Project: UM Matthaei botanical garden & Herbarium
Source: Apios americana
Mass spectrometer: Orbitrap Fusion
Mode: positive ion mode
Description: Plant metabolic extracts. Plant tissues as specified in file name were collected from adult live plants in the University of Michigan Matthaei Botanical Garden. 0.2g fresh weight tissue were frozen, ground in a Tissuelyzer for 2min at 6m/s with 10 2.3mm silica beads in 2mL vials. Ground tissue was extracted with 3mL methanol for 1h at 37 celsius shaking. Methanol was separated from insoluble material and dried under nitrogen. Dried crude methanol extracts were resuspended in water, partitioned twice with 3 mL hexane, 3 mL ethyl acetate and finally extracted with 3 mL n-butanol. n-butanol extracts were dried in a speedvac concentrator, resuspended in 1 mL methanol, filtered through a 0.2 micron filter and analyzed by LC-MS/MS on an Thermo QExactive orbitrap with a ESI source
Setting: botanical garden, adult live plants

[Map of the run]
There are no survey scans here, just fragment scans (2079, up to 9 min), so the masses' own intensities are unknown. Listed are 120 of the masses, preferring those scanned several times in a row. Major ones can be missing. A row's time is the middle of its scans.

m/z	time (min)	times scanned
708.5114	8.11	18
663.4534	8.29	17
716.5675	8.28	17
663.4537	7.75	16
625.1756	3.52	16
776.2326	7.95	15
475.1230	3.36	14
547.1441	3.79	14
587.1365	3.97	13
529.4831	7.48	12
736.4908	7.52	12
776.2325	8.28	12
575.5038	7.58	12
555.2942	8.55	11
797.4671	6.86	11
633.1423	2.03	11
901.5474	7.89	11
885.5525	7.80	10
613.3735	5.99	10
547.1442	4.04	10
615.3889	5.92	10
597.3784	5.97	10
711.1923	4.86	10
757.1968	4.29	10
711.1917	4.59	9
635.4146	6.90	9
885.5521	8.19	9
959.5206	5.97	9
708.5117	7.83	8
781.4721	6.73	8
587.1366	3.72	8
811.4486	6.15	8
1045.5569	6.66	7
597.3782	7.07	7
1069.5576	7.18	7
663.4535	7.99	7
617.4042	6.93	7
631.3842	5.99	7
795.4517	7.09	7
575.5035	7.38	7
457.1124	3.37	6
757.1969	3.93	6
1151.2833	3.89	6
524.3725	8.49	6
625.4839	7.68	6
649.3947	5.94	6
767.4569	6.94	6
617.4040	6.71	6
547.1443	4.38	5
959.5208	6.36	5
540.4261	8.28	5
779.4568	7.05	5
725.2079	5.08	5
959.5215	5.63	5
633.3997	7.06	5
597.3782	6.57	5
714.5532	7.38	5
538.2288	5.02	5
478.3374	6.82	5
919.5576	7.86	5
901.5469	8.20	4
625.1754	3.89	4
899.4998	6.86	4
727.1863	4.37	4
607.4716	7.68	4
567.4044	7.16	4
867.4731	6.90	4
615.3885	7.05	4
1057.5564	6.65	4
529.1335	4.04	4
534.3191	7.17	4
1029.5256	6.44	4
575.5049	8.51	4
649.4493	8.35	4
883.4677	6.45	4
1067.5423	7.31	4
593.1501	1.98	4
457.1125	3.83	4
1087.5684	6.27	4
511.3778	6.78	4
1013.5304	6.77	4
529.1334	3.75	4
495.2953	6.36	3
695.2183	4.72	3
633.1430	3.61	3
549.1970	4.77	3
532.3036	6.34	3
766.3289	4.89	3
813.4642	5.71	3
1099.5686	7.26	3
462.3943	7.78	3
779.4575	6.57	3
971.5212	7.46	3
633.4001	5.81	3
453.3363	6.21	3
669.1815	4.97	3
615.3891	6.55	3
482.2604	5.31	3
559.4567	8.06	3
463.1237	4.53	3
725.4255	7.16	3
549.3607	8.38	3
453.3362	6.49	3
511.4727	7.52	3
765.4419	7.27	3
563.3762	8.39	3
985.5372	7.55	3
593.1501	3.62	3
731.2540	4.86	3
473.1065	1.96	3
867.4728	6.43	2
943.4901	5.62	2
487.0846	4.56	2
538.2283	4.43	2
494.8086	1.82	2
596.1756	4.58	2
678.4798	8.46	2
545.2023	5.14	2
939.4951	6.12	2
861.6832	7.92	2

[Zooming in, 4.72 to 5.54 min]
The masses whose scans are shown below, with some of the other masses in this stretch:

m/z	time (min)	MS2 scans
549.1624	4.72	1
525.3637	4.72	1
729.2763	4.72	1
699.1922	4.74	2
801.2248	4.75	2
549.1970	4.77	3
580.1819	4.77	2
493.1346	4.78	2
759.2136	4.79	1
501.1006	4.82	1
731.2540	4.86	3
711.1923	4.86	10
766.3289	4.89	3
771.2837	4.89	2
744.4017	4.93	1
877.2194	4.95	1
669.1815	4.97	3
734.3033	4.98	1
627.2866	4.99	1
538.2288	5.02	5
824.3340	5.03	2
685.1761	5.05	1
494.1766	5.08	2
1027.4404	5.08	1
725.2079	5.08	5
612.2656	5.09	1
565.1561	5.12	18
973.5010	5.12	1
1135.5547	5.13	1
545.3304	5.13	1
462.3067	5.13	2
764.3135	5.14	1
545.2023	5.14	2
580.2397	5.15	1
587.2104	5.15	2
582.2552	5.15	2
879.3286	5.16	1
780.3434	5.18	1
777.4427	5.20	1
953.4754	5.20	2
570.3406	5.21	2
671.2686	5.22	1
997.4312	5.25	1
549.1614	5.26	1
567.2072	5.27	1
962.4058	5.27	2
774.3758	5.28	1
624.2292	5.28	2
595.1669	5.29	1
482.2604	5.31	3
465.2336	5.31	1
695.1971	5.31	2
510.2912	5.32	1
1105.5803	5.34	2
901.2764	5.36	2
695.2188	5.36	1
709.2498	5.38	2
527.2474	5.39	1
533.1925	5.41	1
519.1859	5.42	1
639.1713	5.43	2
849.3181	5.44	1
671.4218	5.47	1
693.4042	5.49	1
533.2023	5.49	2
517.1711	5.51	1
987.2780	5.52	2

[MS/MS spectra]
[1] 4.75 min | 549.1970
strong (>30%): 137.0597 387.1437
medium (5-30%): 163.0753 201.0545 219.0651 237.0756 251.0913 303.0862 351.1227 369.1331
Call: Ion formula C27H33O12+; adduct and structure open. Confidence 1.00.
Annotated peaks:
387.1437 C21H23O7+
369.1331 C21H21O6+
351.1227 C21H19O5+
303.0862 C16H15O6+
251.0913 C13H15O5+
237.0756 C12H13O5+
219.0651 C12H11O4+
201.0545 C12H9O3+
163.0753 C10H11O2+
137.0597 C8H9O2+

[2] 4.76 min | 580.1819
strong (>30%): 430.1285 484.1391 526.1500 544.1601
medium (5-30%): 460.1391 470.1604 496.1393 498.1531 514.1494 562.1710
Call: Tentative composition C30H30NO11+. Confidence 0.66.
Annotated peaks:
562.1710 C30H28NO10+ loss of H2O
544.1601 C30H26NO9+ loss of 2 H2O
526.1500 C30H24NO8+ loss of 3 H2O
514.1494 C29H24NO8+
496.1393 C29H22NO7+
484.1391 C28H22NO7+
470.1604 C28H24NO6+
460.1391 C26H22NO7+
430.1285 C25H20NO6+

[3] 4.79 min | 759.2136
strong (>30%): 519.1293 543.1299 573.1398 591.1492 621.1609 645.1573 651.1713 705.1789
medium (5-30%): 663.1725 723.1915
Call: Tentative composition C36H39O18+. Confidence 0.63.
Annotated peaks:
723.1915 C36H35O16+ loss of 2 H2O
705.1789 C36H33O15+ loss of 3 H2O
663.1725 C34H31O14+
651.1713 C33H31O14+
621.1609 C32H29O13+
591.1492 C31H27O12+
519.1293 C28H23O10+

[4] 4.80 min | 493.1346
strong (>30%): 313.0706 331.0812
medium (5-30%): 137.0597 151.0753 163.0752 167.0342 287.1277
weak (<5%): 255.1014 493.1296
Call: Ion formula C23H25O12+; adduct and structure open. Confidence 0.94. Likely class: Flavonoids.
Annotated peaks:
493.1296 C23H25O12+ precursor
331.0812 C17H15O7+
313.0706 C17H13O6+
287.1277 C17H19O4+
167.0342 C8H7O4+
163.0752 C10H11O2+
151.0753 C9H11O2+
137.0597 C8H9O2+

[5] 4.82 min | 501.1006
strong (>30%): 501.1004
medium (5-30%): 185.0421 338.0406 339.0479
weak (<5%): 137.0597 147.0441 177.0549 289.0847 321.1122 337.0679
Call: [M+Na]+ of C22H22O12; probably Isorhamnetin-3-O-glucoside, COc1cc(-c2oc3cc(O)cc(O)c3c(=O)c2OC2OC(CO)C(O)C(O)C2O)ccc1O or a near isomer. Confidence 0.89. Likely class: Flavonoids.
Structure candidates for C22H22O12 [M+Na]+, most likely first:
Isorhamnetin-3-O-glucoside, COc1cc(-c2oc3cc(O)cc(O)c3c(=O)c2OC2OC(CO)C(O)C(O)C2O)ccc1O (0.46)
Rhamnetin 3-galactoside, COc1cc(O)c2c(=O)c(OC3OC(CO)C(O)C(O)C3O)c(-c3ccc(O)c(O)c3)oc2c1 (0.38)
none of these (0.16)
Annotated peaks:
501.1004 C22H22NaO12+ precursor
339.0479 C16H12NaO7+
338.0406 C16H11NaO7+•
337.0679 C17H14NaO6+
321.1122 C20H17O4+
185.0421 C6H10NaO5+
177.0549 C10H9O3+
147.0441 C9H7O2+
137.0597 C8H9O2+

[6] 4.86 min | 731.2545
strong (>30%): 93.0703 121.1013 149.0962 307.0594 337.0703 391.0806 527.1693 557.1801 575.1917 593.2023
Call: Ion C36H43O16+, likely [M+H]+ of C36H42O16; structure open. Confidence 0.97.
Annotated peaks:
593.2023 C32H33O11+
391.0806 C22H15O7+
337.0703 C19H13O6+
307.0594 C18H11O5+
149.0962 C10H13O+
121.1013 C9H13+
93.0703 C7H9+

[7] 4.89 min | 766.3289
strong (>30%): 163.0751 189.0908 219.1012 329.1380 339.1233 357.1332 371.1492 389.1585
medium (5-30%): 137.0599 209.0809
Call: Ion C37H52NO16+, likely [M+NH4]+ of C37H48O16; structure open. Confidence 0.95.
Annotated peaks:
389.1585 C21H25O7+
371.1492 C21H23O6+
357.1332 C20H21O6+
339.1233 C20H19O5+
329.1380 C19H21O5+
219.1012 C13H15O3+
209.0809 C11H13O4+
189.0908 C12H13O2+
163.0751 C10H11O2+
137.0599 C8H9O2+

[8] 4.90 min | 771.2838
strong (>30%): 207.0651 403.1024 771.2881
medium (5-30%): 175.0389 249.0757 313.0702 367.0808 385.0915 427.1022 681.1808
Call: Comes out with scan 7, and the two masses fit one molecule, C37H48O16, as [M+NH4]+ there and [M+Na]+ here. So this ion is probably C37H48NaO16+.
Annotated peaks:
771.2881 C37H48NaO16+ precursor
403.1024 C20H19O9+
313.0702 C17H13O6+
249.0757 C13H13O5+
207.0651 C11H11O4+
175.0389 C10H7O3+

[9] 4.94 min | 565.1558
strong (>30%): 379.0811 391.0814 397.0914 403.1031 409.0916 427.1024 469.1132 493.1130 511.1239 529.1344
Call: Ion formula C26H29O14+; adduct and structure open. Confidence 1.00. Likely class: Flavonoids.
Annotated peaks:
529.1344 C26H25O12+ loss of 2 H2O
511.1239 C26H23O11+ loss of 3 H2O
493.1130 C26H21O10+
469.1132 C24H21O10+
427.1024 C22H19O9+
403.1031 C20H19O9+
397.0914 C21H17O8+

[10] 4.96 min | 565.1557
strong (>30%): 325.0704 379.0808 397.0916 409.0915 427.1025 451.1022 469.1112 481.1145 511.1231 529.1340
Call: Ion formula C26H29O14+; adduct and structure open. Confidence 1.00. Likely class: Flavonoids.
Annotated peaks:
529.1340 C26H25O12+ loss of 2 H2O
511.1231 C26H23O11+ loss of 3 H2O
481.1145 C25H21O10+
469.1112 C24H21O10+
451.1022 C24H19O9+
427.1025 C22H19O9+
397.0916 C21H17O8+
325.0704 C18H13O6+

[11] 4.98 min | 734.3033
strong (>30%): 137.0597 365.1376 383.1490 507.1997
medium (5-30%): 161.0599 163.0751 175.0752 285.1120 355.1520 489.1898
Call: Ion C36H48NO15+, likely [M+NH4]+ of C36H44O15; structure open. Confidence 0.98. Likely class: Lignan glycosides.
Annotated peaks:
507.1997 C29H31O8+
383.1490 C22H23O6+
365.1376 C22H21O5+
285.1120 C17H17O4+
175.0752 C11H11O2+
163.0751 C10H11O2+
161.0599 C10H9O2+
137.0597 C8H9O2+

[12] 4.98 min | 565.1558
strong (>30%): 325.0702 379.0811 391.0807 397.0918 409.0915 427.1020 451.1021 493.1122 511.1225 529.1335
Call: Ion formula C26H29O14+; adduct and structure open. Confidence 1.00. Likely class: Flavonoids.
Annotated peaks:
529.1335 C26H25O12+ loss of 2 H2O
511.1225 C26H23O11+ loss of 3 H2O
493.1122 C26H21O10+
451.1021 C24H19O9+
427.1020 C22H19O9+
397.0918 C21H17O8+
325.0702 C18H13O6+

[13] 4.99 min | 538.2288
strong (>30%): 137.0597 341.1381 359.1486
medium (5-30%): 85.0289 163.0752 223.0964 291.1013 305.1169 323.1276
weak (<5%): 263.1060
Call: [M+NH4]+ of C26H32O11; a weak lead is Matairesinoside, COc1cc(CC2COC(=O)C2Cc2ccc(OC3OC(CO)C(O)C(O)C3O)c(OC)c2)ccc1O or something close to it. Confidence 0.53. Likely class: Lignan glycosides.
Annotated peaks:
359.1486 C20H23O6+
341.1381 C20H21O5+
291.1013 C19H15O3+
223.0964 C12H15O4+
163.0752 C10H11O2+
137.0597 C8H9O2+
85.0289 C4H5O2+

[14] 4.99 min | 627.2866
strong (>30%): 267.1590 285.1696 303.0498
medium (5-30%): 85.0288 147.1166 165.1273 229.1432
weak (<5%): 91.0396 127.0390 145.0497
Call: Ion formula C27H47O16+; adduct and structure open. Confidence 0.96.
Annotated peaks:
303.0498 C15H11O7+
285.1696 C15H25O5+
267.1590 C15H23O4+
229.1432 C12H21O4+
165.1273 C11H17O+
147.1166 C11H15+
91.0396 C3H7O3+
85.0288 C4H5O2+

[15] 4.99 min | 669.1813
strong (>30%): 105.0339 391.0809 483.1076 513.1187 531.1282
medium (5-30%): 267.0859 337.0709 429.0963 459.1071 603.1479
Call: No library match. No formula scored well.

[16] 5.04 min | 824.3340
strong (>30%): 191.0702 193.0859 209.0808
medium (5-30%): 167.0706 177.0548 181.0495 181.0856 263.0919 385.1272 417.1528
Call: Ion C39H54NO18+, likely [M+NH4]+ of C39H50O18; structure open. Confidence 0.94. Likely class: Lignan glycosides.
Structure candidates for C39H50O18 [M+NH4]+, most likely first:
COc1cc(C2OCC3C(c4cc(OC)c(OC(CO)C(O)c5cc(OC)c(OC6OC(CO)C(O)C(O)C6O)c(OC)c5)c(OC)c4)OCC23)cc(OC)c1O (0.09)
COc1cc(C(O)C(CO)Oc2c(OC)cc(C3OCC4C(c5cc(OC)c(OC6OC(CO)C(O)C(O)C6O)c(OC)c5)OCC34)cc2OC)cc(OC)c1O (0.07)
none of these (0.84)
Annotated peaks:
417.1528 C22H25O8+
385.1272 C21H21O7+
263.0919 C14H15O5+
209.0808 C11H13O4+
193.0859 C11H13O3+
191.0702 C11H11O3+
181.0856 C10H13O3+
181.0495 C9H9O4+
177.0548 C10H9O3+
167.0706 C9H11O3+

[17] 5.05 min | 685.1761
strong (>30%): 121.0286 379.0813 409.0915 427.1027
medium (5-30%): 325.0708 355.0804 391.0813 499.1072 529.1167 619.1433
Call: Ion C33H33O16+, likely [M+H]+ of C33H32O16; structure open. Confidence 0.95. Likely class: Flavonoids.
Structure candidates for C33H32O16 [M+H]+, most likely first:
O=C(OC1C(c2c(O)c(C3OCC(O)C(O)C3O)c(O)c3c(=O)cc(-c4ccc(O)cc4)oc23)OC(CO)C(O)C1O)c1ccc(O)cc1 (in silico) (0.08)
O=C(OC1C(c2c(O)c(C3OCC(O)C(O)C3O)c3oc(-c4ccc(O)cc4)cc(=O)c3c2O)OC(CO)C(O)C1O)c1ccc(O)cc1 (in silico) (0.04)
none of these (0.88)
Annotated peaks:
619.1433 C32H27O13+
529.1167 C22H25O15+
499.1072 C21H23O14+
427.1027 C22H19O9+
409.0915 C22H17O8+
391.0813 C22H15O7+
379.0813 C21H15O7+
355.0804 C19H15O7+
325.0708 C18H13O6+
121.0286 C7H5O2+

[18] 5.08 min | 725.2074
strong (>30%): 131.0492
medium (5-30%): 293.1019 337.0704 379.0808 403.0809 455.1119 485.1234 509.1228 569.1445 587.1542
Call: Ion C36H37O16+, likely [M+H]+ of C36H36O16; structure open. Confidence 0.99. Likely class: Flavonoids.
Structure candidates for C36H36O16 [M+H]+, most likely first:
O=C(C=Cc1ccccc1)OC1C(c2c(O)c(C3OC(CO)C(O)C(O)C3O)c(O)c3c(=O)cc(-c4ccc(O)cc4)oc23)OC(CO)C(O)C1O (in silico) (0.09)
O=C(C=Cc1ccccc1)OC1C(c2c(O)c(C3OC(CO)C(O)C(O)C3O)c3oc(-c4ccc(O)cc4)cc(=O)c3c2O)OC(CO)C(O)C1O (in silico) (0.05)
none of these (0.86)
Annotated peaks:
587.1542 C32H27O11+
485.1234 C28H21O8+
455.1119 C27H19O7+
403.0809 C23H15O7+
379.0808 C21H15O7+
337.0704 C19H13O6+
293.1019 C15H17O6+
131.0492 C9H7O+

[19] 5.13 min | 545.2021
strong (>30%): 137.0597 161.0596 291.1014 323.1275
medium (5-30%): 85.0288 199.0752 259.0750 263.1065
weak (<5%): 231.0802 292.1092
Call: Ion formula C28H33O11+; adduct and structure open. Confidence 0.99. Likely class: 2-arylbenzofuran flavonoids.
Annotated peaks:
323.1275 C20H19O4+
291.1014 C19H15O3+
263.1065 C18H15O2+
259.0750 C18H11O2+
199.0752 C13H11O2+
161.0596 C10H9O2+
137.0597 C8H9O2+
85.0288 C4H5O2+

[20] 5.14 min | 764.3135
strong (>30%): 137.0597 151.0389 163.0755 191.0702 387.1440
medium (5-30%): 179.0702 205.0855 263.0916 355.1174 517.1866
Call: Ion C37H50NO16+, likely [M+NH4]+ of C37H46O16; structure open. Confidence 0.99. Likely class: Lignan glycosides.
Annotated peaks:
387.1440 C21H23O7+
355.1174 C20H19O6+
263.0916 C14H15O5+
205.0855 C12H13O3+
191.0702 C11H11O3+
179.0702 C10H11O3+
163.0755 C10H11O2+
151.0389 C8H7O3+
137.0597 C8H9O2+

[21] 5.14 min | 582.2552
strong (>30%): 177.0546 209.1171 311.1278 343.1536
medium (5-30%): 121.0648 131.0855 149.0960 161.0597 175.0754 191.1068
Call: Ion C28H40NO12+, likely [M+NH4]+ of C28H36O12; structure open. Confidence 0.98. Likely class: Fatty Acyls.
Annotated peaks:
343.1536 C20H23O5+
311.1278 C19H19O4+
209.1171 C12H17O3+
191.1068 C12H15O2+
177.0546 C10H9O3+
175.0754 C11H11O2+
161.0597 C10H9O2+
149.0960 C10H13O+
131.0855 C10H11+
121.0648 C8H9O+

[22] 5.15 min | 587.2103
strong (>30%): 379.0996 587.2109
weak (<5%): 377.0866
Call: Elutes with scan 21, and the two masses fit one molecule, C28H36O12, as [M+NH4]+ there and [M+Na]+ here. That would make the ion C28H36NaO12+.
Structure candidates for C28H36O12 [M+Na]+, most likely first:
COc1cc(C=CC(=O)OCC2OC(OCCC=CCC3C(=O)CCC3CC(=O)O)C(O)C(O)C2O)ccc1O (0.22)
C=CC1C(OC2OC(CO)C(O)C(O)C2O)OC=C2C(=O)OC(CC(=O)CC(O)CCc3ccc(O)cc3)CC21 (0.12)
none of these (0.66)
Annotated peaks:
587.2109 C28H36NaO12+ precursor
379.0996 C16H20NaO9+

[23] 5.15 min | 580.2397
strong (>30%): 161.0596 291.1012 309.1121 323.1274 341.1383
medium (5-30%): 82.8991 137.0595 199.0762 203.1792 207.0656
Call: Ion C28H38NO12+, likely [M+NH4]+ of C28H34O12; structure open. Confidence 0.99. Likely class: 2-arylbenzofuran flavonoids.
Structure candidates for C28H34O12 [M+NH4]+, most likely first:
COc1cc(C2Oc3c(OC)cc(C=CCO)cc3C2COC(C)=O)ccc1OC1OC(CO)C(O)C(O)C1O (in silico) (0.13)
none of these (0.87)
Annotated peaks:
341.1383 C20H21O5+
323.1274 C20H19O4+
309.1121 C19H17O4+
291.1012 C19H15O3+
207.0656 C11H11O4+
203.1792 C15H23+
199.0762 C13H11O2+
161.0596 C10H9O2+
137.0595 C8H9O2+

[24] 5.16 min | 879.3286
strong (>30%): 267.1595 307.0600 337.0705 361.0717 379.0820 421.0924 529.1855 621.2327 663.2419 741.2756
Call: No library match. No formula scored well.

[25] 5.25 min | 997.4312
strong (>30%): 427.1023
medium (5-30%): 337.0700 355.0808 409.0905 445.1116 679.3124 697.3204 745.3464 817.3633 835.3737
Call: Tentative composition C48H69O22+. This ion alone may not settle the call. Confidence 0.54.
Annotated peaks:
835.3737 C42H59O17+
817.3633 C42H57O16+
697.3204 C38H49O12+
679.3124 C38H47O11+
445.1116 C22H21O10+
427.1023 C22H19O9+
409.0905 C22H17O8+
355.0808 C19H15O7+
337.0700 C19H13O6+

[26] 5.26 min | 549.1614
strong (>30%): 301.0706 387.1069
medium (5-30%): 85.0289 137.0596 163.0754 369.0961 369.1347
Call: Ion C26H29O13+, likely [M+H]+ of C26H28O13; structure open. Confidence 0.82.
Annotated peaks:
387.1069 C20H19O8+
369.1347 C21H21O6+
369.0961 C20H17O7+
301.0706 C16H13O6+
163.0754 C10H11O2+
137.0596 C8H9O2+
85.0289 C4H5O2+

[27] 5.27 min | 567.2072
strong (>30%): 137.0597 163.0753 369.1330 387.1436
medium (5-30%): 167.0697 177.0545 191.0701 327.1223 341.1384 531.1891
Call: Ion C27H35O13+, likely [M+H]+ of C27H34O13; structure open. Confidence 0.92.
Annotated peaks:
531.1891 C27H31O11+ loss of 2 H2O
387.1436 C21H23O7+
369.1330 C21H21O6+
341.1384 C20H21O5+
327.1223 C19H19O5+
191.0701 C11H11O3+
177.0545 C10H9O3+
167.0697 C9H11O3+
163.0753 C10H11O2+
137.0597 C8H9O2+

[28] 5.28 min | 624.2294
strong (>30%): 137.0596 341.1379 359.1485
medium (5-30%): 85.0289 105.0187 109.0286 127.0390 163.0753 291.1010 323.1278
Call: Ion C29H38NO14+, likely [M+NH4]+ of C29H34O14; structure open. Confidence 0.99. Likely class: Lignan glycosides.
Annotated peaks:
359.1485 C20H23O6+
341.1379 C20H21O5+
323.1278 C20H19O4+
291.1010 C19H15O3+
163.0753 C10H11O2+
137.0596 C8H9O2+
127.0390 C6H7O3+
109.0286 C6H5O2+
105.0187 C3H5O4+
85.0289 C4H5O2+

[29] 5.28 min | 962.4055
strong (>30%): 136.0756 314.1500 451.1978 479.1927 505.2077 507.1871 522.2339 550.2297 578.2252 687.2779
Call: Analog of Legumenin (CC(C)C1NC(=O)C2NC(=O)C(Cc3ccc(O)cc3)NC(=O)C3CCCN3C(=O)C3CC(Oc4ccc(cc4)CC(NC1=O)C(=O)NC(C(C)O)C(=O)NC(C(=O)O)Cc1cn2c2ccccc12)C(=O)N3); mass difference -30.0106, -CH2O. (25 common, 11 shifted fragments) Ion C49H56N9O12+, neutral C49H55N9O12. The formula is firmer than the structure.
Annotated peaks:
314.1500 C17H20N3O3+
136.0756 C8H10NO+

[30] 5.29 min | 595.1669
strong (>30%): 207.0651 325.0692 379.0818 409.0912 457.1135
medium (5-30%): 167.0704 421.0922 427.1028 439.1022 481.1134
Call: Ion formula C27H31O15+; adduct and structure open. Confidence 1.00.
Annotated peaks:
481.1134 C25H21O10+
457.1135 C23H21O10+
427.1028 C22H19O9+
207.0651 C11H11O4+
167.0704 C9H11O3+

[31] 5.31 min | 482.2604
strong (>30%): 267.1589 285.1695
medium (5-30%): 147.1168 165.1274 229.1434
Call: Ion C21H40NO11+, likely [M+NH4]+ of C21H36O11; structure open. Confidence 0.93.
Annotated peaks:
285.1695 C15H25O5+
229.1434 C12H21O4+
165.1274 C11H17O+
147.1168 C11H15+

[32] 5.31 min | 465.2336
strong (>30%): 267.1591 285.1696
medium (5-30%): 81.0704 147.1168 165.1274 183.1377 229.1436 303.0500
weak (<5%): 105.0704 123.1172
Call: Elutes with scan 31, and the two masses fit one molecule, C21H36O11, as [M+NH4]+ there and [M+H]+ here. So this ion is probably C21H37O11+.
Annotated peaks:
285.1696 C15H25O5+
267.1591 C15H23O4+
229.1436 C12H21O4+
183.1377 C11H19O2+
165.1274 C11H17O+
147.1168 C11H15+
123.1172 C9H15+
81.0704 C6H9+

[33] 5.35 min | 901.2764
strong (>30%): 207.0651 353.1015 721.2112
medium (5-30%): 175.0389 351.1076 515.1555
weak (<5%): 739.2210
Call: Ion C43H49O21+, likely [M+H]+ of C43H48O21; structure open. Confidence 0.97. Likely class: Cinnamic acids and derivatives.
Annotated peaks:
721.2112 C37H37O15+
515.1555 C26H27O11+
353.1015 C20H17O6+
351.1076 C17H19O8+
207.0651 C11H11O4+
175.0389 C10H7O3+

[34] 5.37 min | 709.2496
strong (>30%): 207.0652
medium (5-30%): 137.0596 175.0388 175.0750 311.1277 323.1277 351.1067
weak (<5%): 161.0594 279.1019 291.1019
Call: Ion formula C37H41O14+; adduct and structure open. Confidence 0.96. Likely class: 2-arylbenzofuran flavonoids.
Annotated peaks:
351.1067 C17H19O8+
323.1277 C20H19O4+
311.1277 C19H19O4+
291.1019 C19H15O3+
279.1019 C18H15O3+
207.0652 C11H11O4+
175.0750 C11H11O2+
175.0388 C10H7O3+
161.0594 C10H9O2+
137.0596 C8H9O2+

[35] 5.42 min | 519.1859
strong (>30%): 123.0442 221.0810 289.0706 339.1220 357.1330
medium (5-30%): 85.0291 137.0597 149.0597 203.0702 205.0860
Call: Ion formula C26H31O11+; adduct and structure open. Confidence 1.00.
Annotated peaks:
357.1330 C20H21O6+
339.1220 C20H19O5+
289.0706 C15H13O6+
221.0810 C12H13O4+
205.0860 C12H13O3+
203.0702 C12H11O3+
149.0597 C9H9O2+
137.0597 C8H9O2+
123.0442 C7H7O2+
85.0291 C4H5O2+

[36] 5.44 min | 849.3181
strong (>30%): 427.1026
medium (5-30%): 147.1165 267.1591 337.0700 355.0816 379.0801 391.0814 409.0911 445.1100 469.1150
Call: Tentative composition C41H53O19+. Confidence 0.60.
Annotated peaks:
469.1150 C24H21O10+
427.1026 C22H19O9+
409.0911 C22H17O8+
391.0814 C22H15O7+
379.0801 C21H15O7+
355.0816 C19H15O7+
337.0700 C19H13O6+
267.1591 C15H23O4+
147.1165 C11H15+

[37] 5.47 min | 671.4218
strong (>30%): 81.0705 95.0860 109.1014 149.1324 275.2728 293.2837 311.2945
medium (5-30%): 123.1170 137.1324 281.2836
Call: Ion C32H63O14+, likely [M+H]+ of C32H62O14; structure open. Confidence 0.95.
Annotated peaks:
311.2945 C20H39O2+
293.2837 C20H37O+
281.2836 C19H37O+
275.2728 C20H35+
149.1324 C11H17+
137.1324 C10H17+
123.1170 C9H15+
109.1014 C8H13+
95.0860 C7H11+
81.0705 C6H9+

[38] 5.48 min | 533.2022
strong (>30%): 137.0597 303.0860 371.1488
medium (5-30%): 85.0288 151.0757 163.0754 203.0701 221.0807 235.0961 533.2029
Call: Ion formula C27H33O11+; adduct and structure open. Confidence 0.99.
Annotated peaks:
533.2029 C27H33O11+ precursor
371.1488 C21H23O6+
303.0860 C16H15O6+
235.0961 C13H15O4+
221.0807 C12H13O4+
203.0701 C12H11O3+
163.0754 C10H11O2+
151.0757 C9H11O2+
137.0597 C8H9O2+
85.0288 C4H5O2+

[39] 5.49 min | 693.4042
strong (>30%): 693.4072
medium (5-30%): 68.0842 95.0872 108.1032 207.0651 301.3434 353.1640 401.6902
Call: Appears at about the same time as scan 37, and together they fit one molecule, C32H62O14, as [M+H]+ there and [M+Na]+ here. That would make the ion C32H62NaO14+.

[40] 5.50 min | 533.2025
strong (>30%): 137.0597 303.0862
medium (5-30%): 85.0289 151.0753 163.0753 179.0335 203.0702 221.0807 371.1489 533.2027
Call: Ion formula C27H33O11+; adduct and structure open. Confidence 0.99.
Annotated peaks:
533.2027 C27H33O11+ precursor
371.1489 C21H23O6+
303.0862 C16H15O6+
221.0807 C12H13O4+
203.0702 C12H11O3+
179.0335 C9H7O4+
163.0753 C10H11O2+
151.0753 C9H11O2+
137.0597 C8H9O2+
85.0289 C4H5O2+

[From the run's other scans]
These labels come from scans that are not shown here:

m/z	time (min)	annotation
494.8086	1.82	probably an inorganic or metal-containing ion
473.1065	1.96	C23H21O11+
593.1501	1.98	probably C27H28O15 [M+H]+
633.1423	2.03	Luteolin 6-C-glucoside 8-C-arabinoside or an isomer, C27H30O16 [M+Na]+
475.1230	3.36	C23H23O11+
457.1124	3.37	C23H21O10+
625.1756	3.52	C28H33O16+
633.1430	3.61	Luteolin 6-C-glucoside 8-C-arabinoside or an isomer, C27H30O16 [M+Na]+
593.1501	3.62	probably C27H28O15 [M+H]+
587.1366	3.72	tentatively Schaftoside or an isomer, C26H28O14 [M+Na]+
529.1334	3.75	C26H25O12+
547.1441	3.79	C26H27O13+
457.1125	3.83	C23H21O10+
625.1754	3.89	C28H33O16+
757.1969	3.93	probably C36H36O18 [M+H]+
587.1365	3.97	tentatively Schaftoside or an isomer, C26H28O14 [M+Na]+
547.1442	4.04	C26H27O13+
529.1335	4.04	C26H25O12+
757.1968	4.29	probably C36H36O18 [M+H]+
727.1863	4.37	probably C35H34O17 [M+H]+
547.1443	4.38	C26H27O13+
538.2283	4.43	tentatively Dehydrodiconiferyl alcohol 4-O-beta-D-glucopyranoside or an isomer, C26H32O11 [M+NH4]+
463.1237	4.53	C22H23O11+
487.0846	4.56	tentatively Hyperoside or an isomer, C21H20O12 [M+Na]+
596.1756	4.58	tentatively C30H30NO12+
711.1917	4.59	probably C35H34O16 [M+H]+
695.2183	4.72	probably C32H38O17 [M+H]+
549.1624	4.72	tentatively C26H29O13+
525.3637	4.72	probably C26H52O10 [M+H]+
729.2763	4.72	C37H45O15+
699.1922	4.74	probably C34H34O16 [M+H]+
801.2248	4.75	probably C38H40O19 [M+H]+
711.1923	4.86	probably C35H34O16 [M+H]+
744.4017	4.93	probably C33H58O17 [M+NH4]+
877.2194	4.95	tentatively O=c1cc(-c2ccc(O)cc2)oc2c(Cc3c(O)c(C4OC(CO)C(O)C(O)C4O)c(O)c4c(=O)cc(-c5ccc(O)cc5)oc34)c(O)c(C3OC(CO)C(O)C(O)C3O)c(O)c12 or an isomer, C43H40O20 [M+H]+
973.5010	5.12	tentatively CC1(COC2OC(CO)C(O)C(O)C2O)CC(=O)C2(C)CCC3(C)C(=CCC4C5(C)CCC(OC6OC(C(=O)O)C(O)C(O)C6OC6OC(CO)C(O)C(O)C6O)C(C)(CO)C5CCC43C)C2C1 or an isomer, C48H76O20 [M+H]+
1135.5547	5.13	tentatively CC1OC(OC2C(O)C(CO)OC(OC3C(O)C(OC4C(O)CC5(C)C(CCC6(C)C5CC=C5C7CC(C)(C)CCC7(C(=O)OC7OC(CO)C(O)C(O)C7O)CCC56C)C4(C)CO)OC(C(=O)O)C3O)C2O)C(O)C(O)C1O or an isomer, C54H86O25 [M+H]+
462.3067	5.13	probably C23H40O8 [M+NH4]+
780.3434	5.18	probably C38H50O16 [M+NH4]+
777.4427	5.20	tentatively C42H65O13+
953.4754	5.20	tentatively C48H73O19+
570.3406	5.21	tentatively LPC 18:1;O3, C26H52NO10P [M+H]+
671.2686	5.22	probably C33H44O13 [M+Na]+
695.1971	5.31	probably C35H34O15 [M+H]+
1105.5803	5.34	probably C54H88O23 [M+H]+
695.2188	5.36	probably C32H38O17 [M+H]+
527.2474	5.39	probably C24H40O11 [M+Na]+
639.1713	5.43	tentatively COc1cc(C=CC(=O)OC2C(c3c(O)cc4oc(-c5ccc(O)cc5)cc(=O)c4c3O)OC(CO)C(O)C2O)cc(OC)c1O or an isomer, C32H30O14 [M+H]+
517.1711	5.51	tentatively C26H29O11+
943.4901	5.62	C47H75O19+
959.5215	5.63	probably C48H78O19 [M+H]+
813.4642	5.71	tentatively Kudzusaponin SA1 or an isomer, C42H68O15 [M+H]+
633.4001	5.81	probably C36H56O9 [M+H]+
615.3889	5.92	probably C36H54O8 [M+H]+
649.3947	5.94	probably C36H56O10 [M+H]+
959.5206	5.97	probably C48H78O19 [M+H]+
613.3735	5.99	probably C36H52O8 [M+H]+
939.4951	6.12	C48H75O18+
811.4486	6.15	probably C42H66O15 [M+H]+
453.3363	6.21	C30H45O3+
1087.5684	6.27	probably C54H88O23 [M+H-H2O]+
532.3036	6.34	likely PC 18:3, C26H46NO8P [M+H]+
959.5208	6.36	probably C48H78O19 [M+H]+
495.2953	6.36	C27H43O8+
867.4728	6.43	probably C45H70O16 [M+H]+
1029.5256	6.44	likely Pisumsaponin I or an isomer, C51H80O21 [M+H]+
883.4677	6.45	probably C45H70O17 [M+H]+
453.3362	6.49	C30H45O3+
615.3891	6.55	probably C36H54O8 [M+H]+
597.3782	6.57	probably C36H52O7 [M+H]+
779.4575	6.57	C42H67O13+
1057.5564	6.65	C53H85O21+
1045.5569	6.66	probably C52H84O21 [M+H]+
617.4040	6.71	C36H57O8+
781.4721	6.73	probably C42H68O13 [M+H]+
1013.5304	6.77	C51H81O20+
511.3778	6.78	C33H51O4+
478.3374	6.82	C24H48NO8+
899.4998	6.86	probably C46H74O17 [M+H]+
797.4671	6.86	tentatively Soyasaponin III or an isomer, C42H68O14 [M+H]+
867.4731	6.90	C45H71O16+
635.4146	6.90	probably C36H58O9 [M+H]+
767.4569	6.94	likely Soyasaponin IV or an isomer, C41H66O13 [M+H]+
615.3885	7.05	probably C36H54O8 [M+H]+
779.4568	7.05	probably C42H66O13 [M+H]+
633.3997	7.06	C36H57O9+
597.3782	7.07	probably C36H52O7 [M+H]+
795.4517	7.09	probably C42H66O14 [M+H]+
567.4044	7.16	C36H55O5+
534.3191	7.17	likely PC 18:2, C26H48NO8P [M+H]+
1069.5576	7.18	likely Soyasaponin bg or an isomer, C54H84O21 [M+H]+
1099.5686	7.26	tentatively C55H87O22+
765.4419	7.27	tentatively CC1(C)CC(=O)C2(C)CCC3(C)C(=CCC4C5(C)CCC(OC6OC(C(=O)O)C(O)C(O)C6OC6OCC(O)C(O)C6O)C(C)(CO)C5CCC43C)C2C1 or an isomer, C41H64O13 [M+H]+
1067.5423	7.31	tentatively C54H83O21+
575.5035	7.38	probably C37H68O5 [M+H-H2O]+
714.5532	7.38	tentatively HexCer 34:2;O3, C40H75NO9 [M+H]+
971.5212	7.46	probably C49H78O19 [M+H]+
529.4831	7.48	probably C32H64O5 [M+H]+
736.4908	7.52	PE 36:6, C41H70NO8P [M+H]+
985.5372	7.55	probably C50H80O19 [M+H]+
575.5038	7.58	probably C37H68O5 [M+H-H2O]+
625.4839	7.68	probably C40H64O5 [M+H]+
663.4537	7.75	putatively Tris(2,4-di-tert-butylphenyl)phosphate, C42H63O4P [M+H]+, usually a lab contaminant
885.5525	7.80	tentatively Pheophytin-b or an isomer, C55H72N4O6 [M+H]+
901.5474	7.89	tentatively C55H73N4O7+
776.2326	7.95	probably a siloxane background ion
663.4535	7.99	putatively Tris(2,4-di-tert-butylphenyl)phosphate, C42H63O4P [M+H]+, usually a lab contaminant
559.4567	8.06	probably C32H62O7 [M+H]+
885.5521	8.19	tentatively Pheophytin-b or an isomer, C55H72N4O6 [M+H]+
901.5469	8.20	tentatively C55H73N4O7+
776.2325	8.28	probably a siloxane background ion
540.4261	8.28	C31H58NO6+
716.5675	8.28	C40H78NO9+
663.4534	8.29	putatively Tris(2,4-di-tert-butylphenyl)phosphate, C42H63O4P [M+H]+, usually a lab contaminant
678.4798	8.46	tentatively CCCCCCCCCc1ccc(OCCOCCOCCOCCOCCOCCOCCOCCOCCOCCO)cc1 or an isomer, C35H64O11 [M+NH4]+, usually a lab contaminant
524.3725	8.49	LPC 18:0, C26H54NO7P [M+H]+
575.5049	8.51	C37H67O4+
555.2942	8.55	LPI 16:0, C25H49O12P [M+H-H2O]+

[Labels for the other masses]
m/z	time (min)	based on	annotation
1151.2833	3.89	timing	probably [2M+Na]+ of the molecule that gives 587.1365 (tentatively Schaftoside or an isomer)
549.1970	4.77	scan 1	C27H33O12+
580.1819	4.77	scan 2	tentatively C30H30NO11+
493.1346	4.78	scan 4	C23H25O12+
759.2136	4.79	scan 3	tentatively C36H39O18+
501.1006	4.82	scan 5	likely Isorhamnetin-3-O-glucoside or an isomer, C22H22O12 [M+Na]+
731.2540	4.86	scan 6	probably C36H42O16 [M+H]+
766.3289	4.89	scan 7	probably C37H48O16 [M+NH4]+
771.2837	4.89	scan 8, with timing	probably [M+Na]+ of the molecule that gives 766.3289 (C37H48O16)
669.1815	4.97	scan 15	unassigned
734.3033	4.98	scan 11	probably C36H44O15 [M+NH4]+
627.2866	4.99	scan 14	C27H47O16+
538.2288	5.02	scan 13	tentatively Matairesinoside or an isomer, C26H32O11 [M+NH4]+
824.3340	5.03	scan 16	probably C39H50O18 [M+NH4]+
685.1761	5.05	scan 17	probably C33H32O16 [M+H]+
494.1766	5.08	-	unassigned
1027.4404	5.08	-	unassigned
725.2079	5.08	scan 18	probably C36H36O16 [M+H]+
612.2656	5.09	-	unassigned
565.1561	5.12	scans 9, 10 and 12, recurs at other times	C26H29O14+ (perhaps background, or a peak's tail)
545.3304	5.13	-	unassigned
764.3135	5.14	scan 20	probably C37H46O16 [M+NH4]+
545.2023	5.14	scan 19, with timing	probably [M+H-H2O]+ of the molecule that gives 580.2397 (C28H34O12)
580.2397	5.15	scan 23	probably C28H34O12 [M+NH4]+
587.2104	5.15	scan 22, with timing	probably [M+Na]+ of the molecule that gives 582.2552 (C28H36O12)
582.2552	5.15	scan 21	probably C28H36O12 [M+NH4]+
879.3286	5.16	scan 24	unassigned
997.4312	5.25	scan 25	tentatively C48H69O22+
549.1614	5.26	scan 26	probably C26H28O13 [M+H]+
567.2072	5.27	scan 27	probably C27H34O13 [M+H]+
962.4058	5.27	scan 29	C49H56N9O12+
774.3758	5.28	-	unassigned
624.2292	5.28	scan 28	probably C29H34O14 [M+NH4]+
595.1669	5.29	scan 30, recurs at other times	C27H31O15+ (perhaps background, or a peak's tail)
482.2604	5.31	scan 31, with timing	probably [M+NH4]+ of the molecule that gives 465.2336 (C21H36O11)
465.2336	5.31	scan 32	probably C21H36O11 [M+H]+
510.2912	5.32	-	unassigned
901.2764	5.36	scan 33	probably C43H48O21 [M+H]+
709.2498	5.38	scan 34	C37H41O14+
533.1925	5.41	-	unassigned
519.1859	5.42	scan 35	C26H31O11+
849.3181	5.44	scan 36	tentatively C41H53O19+
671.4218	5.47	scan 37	probably C32H62O14 [M+H]+
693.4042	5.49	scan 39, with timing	probably [M+Na]+ of the molecule that gives 671.4218 (C32H62O14)
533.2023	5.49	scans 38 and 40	C27H33O11+
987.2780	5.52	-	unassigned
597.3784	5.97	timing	probably [M+H-H2O]+ of the molecule that gives 615.3889 (C36H54O8)
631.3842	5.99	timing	probably [M+H-H2O]+ of the molecule that gives 649.3947 (C36H56O10)
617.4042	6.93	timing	probably [M+H-H2O]+ of the molecule that gives 635.4146 (C36H58O9)
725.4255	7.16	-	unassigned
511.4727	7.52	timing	probably [M+H-H2O]+ of the molecule that gives 529.4831 (C32H64O5)
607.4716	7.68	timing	probably [M+H-H2O]+ of the molecule that gives 625.4839 (C40H64O5)
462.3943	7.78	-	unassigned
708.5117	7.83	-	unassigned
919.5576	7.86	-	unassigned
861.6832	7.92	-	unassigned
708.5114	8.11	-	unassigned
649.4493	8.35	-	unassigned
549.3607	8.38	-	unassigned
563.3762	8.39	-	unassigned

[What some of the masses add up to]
- At 3.97 min, 2 masses probably come from one molecule, tentatively Schaftoside or an isomer (C26H28O14): 587.1365 [M+Na]+ and 1151.2833 [2M+Na]+.
- At 4.89 min, 2 masses probably come from one molecule, C37H48O16: 766.3289 [M+NH4]+ and 771.2837 [M+Na]+.
- At 5.15 min, 2 masses probably come from one molecule, C28H34O12: 580.2397 [M+NH4]+ and 545.2023 [M+H-H2O]+.
- At 5.15 min, 2 masses probably come from one molecule, C28H36O12: 582.2552 [M+NH4]+ and 587.2104 [M+Na]+.
- At 5.31 min, 2 masses probably come from one molecule, C21H36O11: 465.2336 [M+H]+ and 482.2604 [M+NH4]+.
- At 5.47 min, 2 masses probably come from one molecule, C32H62O14: 671.4218 [M+H]+ and 693.4042 [M+Na]+.
- At 5.92 min, 2 masses probably come from one molecule, C36H54O8: 615.3889 [M+H]+ and 597.3784 [M+H-H2O]+.
- At 5.94 min, 2 masses probably come from one molecule, C36H56O10: 649.3947 [M+H]+ and 631.3842 [M+H-H2O]+.
- At 6.90 min, 2 masses probably come from one molecule, C36H58O9: 635.4146 [M+H]+ and 617.4042 [M+H-H2O]+.
- At 7.48 min, 2 masses probably come from one molecule, C32H64O5: 529.4831 [M+H]+ and 511.4727 [M+H-H2O]+.
- At 7.68 min, 2 masses probably come from one molecule, C40H64O5: 625.4839 [M+H]+ and 607.4716 [M+H-H2O]+.